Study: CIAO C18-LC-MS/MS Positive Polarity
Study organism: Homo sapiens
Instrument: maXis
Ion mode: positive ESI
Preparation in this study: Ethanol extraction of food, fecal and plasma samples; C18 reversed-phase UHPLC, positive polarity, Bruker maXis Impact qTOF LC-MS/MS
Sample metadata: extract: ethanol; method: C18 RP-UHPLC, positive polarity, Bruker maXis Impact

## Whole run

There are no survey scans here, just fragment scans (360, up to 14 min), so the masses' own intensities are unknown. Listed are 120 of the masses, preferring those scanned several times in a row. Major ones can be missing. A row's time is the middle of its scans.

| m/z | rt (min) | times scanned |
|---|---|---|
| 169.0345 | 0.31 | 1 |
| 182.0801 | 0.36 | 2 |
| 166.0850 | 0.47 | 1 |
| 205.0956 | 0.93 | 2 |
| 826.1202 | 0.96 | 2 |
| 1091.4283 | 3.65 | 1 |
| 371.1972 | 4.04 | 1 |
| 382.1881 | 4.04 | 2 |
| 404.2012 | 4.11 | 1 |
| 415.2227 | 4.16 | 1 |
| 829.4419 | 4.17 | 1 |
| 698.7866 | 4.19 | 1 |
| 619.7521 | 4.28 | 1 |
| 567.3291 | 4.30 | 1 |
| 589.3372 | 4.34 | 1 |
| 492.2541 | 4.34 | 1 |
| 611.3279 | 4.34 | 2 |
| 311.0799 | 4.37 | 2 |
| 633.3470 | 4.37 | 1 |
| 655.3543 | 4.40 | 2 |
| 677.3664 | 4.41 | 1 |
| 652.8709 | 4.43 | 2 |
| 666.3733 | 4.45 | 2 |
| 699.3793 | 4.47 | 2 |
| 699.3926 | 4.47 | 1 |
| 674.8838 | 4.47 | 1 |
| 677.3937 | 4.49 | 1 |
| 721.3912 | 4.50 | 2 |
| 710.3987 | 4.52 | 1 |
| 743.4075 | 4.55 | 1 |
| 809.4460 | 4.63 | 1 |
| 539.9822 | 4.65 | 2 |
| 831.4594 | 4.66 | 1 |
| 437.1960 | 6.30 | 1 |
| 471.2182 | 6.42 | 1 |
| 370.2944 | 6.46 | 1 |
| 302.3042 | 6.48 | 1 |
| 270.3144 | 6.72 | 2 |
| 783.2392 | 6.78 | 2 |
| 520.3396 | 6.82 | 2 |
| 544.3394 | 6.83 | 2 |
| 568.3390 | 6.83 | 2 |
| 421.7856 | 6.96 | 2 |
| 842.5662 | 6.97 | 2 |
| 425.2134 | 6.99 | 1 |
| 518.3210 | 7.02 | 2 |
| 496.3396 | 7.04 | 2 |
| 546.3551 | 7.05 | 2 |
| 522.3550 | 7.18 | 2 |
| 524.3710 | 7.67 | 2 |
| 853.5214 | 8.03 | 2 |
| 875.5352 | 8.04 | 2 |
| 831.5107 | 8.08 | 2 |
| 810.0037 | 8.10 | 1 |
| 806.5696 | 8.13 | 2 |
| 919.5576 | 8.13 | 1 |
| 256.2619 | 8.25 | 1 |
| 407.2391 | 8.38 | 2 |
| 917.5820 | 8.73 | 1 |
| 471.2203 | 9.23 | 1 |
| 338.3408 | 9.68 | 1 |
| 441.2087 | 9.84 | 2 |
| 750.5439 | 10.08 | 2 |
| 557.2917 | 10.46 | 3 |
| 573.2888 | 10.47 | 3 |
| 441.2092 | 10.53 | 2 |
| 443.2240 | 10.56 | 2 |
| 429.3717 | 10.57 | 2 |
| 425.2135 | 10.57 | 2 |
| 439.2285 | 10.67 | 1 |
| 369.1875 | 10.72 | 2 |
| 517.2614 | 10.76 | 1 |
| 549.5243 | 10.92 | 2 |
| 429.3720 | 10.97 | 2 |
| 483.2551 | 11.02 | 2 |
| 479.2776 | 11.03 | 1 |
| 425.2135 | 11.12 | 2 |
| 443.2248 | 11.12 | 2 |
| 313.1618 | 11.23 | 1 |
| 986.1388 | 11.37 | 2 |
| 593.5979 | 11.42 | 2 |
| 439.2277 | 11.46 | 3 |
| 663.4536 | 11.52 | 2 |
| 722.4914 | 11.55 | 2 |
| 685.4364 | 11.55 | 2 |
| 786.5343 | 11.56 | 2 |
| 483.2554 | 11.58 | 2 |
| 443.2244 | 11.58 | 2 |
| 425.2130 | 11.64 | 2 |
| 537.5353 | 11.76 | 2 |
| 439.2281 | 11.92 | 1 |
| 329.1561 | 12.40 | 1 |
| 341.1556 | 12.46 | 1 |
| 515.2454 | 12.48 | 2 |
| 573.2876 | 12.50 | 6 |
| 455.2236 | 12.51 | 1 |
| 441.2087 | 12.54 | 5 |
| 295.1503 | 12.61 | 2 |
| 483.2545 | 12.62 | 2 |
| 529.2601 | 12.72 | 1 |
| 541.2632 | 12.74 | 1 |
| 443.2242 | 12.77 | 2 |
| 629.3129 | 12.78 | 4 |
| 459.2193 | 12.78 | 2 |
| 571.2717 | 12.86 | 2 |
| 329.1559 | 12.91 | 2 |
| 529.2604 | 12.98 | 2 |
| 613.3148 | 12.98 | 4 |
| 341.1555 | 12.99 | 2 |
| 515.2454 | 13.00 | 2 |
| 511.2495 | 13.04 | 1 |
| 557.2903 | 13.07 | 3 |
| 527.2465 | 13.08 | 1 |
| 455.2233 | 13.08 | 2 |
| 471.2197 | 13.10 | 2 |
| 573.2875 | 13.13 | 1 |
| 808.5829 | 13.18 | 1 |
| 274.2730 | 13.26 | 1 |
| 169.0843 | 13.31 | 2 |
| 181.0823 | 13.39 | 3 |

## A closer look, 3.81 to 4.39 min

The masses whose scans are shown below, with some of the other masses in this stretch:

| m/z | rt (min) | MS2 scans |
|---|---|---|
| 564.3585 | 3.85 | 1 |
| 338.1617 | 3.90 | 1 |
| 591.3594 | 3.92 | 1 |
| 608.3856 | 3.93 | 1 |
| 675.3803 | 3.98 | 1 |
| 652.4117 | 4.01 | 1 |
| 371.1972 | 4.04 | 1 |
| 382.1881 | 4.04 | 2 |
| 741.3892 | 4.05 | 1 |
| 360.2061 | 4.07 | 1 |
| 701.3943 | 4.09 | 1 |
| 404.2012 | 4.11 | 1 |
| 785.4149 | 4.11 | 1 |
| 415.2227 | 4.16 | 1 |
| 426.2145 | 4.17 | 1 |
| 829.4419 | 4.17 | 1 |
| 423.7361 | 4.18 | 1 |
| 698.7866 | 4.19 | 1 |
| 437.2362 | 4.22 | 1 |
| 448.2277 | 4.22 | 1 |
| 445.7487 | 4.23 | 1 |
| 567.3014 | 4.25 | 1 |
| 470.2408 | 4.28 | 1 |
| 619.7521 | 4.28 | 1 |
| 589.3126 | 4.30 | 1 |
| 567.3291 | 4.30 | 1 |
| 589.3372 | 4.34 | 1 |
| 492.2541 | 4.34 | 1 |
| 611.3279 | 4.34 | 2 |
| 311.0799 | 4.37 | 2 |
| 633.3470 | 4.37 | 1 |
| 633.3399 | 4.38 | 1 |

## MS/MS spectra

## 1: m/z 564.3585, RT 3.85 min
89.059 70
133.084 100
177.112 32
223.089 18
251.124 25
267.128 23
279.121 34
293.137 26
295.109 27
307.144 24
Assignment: Assigned ions: 293.137 C16H21O5+, 279.121 C15H19O5+, 251.124 C14H19O4+, 177.112 C8H17O4+, 133.084 C6H13O3+, 89.059 C4H9O2+. Ion formula probably C24H54NO13+. Confidence 0.85.

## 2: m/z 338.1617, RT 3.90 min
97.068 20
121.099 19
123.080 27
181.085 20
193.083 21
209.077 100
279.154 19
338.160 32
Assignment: Candidate ion formulas, none certain: C14H28NO6S+, score 0.18. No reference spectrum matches.

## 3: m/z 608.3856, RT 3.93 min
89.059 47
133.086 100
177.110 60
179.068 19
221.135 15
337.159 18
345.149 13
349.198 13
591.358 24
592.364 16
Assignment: Neutral losses: NH3 to 591.358. Assigned ions: 177.110 C8H17O4+, 133.086 C6H13O3+. [M+NH4]+ of C26H54O14, probably HO-PEG13-OH, OCCOCCOCCOCCOCCOCCOCCOCCOCCOCCOCCOCCOCCO. Confidence 0.74.
Possible structures for C26H54O14 [M+NH4]+ (probability): HO-PEG13-OH, OCCOCCOCCOCCOCCOCCOCCOCCOCCOCCOCCOCCOCCO, p=0.74 | something else, p=0.26

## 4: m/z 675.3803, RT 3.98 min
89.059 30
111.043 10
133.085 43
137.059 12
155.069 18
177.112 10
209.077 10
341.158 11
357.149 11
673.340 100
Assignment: Ion formula probably C30H59O16+. This scan alone may not settle the call. Confidence 0.77.
Possible structures for C30H58O16 [M+H]+ (probability): O=C(O)CCCCC(=O)OCCOCCOCCOCCOCCOCCOCCOCCOCCOCCOCCOCCO, p=0.11 | COC(=O)CCOCCOCCOCCOCCOCCOCCOCCOCCOCCOCCOCCOCCC(=O)OC, p=0.03 | something else, p=0.86

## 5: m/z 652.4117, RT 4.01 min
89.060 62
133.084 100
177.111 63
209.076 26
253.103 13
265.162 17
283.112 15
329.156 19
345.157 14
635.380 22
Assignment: Neutral losses: NH3 to 635.380. [M+NH4]+ of C28H58O15, probably HO-PEG14-OH, OCCOCCOCCOCCOCCOCCOCCOCCOCCOCCOCCOCCOCCOCCO. Confidence 0.80.
Possible structures for C28H58O15 [M+NH4]+ (probability): HO-PEG14-OH, OCCOCCOCCOCCOCCOCCOCCOCCOCCOCCOCCOCCOCCOCCO, p=0.80 | something else, p=0.20

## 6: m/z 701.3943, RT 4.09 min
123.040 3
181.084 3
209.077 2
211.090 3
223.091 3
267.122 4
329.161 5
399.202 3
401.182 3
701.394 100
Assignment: Ion formula probably C30H62NaO16+. This ion alone may not settle the call.

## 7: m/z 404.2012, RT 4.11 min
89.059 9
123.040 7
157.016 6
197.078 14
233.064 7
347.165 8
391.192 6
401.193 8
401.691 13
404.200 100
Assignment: Small ions: 89.059 C4H9O2+. Commonly read as 89.059 (polyethylene glycol unit), though other structures fit. Formula: undetermined. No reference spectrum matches.

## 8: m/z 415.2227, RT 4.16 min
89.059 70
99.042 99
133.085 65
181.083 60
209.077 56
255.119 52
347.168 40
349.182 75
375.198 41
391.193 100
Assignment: Ion formula probably C23H31N2O5+. This ion alone may not settle the call. Confidence 0.65.

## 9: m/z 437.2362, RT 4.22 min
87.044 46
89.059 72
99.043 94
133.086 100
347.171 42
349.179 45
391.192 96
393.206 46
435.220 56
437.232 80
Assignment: Neutral losses: C2H6O to 391.192. Small ions: 89.059 C4H9O2+, 87.044 C4H7O2+. Commonly read as 89.059 (polyethylene glycol unit), though other structures fit. Formula: undetermined. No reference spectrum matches.

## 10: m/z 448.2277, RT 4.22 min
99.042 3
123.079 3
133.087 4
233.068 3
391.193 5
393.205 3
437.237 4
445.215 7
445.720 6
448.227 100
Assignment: Formula: undetermined. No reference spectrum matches.

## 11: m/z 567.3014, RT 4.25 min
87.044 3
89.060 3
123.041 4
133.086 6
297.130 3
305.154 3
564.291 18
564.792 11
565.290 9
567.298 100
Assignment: Ion formula probably C24H48NaO13+. This ion alone may not settle the call.

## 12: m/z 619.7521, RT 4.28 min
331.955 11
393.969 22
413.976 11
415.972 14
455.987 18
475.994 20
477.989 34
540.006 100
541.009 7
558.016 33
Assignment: Likely inorganic or metal-containing ion. Confidence 0.80.

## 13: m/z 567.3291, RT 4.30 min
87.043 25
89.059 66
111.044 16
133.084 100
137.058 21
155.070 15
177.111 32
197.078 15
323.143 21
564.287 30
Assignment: Small ions: 89.059 C4H9O2+, 87.043 C4H7O2+. Commonly read as 89.059 (polyethylene glycol unit), though other structures fit. Candidate ion formulas, none certain: C32H48NaO7+, score 0.12. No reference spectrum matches.

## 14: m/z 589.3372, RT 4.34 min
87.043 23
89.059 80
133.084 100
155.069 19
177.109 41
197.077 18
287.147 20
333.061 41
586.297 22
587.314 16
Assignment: Small ions: 89.059 C4H9O2+, 87.043 C4H7O2+. Commonly read as 89.059 (polyethylene glycol unit), though other structures fit. Formula: undetermined. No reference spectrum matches.

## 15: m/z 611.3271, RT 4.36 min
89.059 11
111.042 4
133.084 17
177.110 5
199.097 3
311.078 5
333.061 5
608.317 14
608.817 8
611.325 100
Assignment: Small ions: 89.059 C4H9O2+. Commonly read as 89.059 (polyethylene glycol unit), though other structures fit. Formula: undetermined. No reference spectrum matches.

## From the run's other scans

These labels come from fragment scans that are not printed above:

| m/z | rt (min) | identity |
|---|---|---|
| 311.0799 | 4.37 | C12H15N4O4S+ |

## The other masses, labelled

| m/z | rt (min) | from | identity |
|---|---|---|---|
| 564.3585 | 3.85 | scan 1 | tentatively C24H54NO13+ |
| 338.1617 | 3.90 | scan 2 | unlabelled |
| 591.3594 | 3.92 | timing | probably [M+H]+ of the molecule that gives 608.3856 (likely HO-PEG13-OH), usually a lab contaminant |
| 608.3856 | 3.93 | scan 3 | likely HO-PEG13-OH, C26H54O14 [M+NH4]+, usually a lab contaminant |
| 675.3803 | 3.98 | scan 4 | tentatively C30H59O16+ |
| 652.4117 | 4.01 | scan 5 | likely HO-PEG14-OH, C28H58O15 [M+NH4]+, usually a lab contaminant |
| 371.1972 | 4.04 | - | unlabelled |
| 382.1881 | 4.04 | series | probably a PEG-type polymer or detergent, in a series with steps of C2H4O |
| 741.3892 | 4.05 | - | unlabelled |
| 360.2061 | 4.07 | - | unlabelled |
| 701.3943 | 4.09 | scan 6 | tentatively C30H62NaO16+ |
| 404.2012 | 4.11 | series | probably a PEG-type polymer or detergent, in a series with steps of C2H4O |
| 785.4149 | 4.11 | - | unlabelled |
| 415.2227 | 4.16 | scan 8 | tentatively C23H31N2O5+ |
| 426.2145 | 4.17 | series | probably a PEG-type polymer or detergent, in a series with steps of C2H4O |
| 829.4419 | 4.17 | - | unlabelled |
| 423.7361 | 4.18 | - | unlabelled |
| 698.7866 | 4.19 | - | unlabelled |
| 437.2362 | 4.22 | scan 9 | unlabelled |
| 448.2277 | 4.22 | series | probably a PEG-type polymer or detergent, in a series with steps of C2H4O |
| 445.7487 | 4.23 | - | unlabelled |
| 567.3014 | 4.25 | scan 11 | tentatively C24H48NaO13+, in a PEG-type series, so probably a contaminant |
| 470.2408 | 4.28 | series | probably a PEG-type polymer or detergent, in a series with steps of C2H4O |
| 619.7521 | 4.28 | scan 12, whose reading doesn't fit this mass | unlabelled |
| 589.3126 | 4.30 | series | probably a PEG-type polymer or detergent, in a series with steps of C2H4O |
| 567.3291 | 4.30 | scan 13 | unlabelled |
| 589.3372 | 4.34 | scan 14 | unlabelled |
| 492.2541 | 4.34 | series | probably a PEG-type polymer or detergent, in a series with steps of C2H4O |
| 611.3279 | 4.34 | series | probably a PEG-type polymer or detergent, in a series with steps of C2H4O |
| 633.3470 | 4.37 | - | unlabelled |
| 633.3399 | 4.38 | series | probably a PEG-type polymer or detergent, in a series with steps of C2H4O |

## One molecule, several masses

- At 3.93 min, 2 masses probably come from one molecule, likely HO-PEG13-OH (C26H54O14), usually a lab contaminant: 608.3856 [M+NH4]+ and 591.3594 [M+H]+.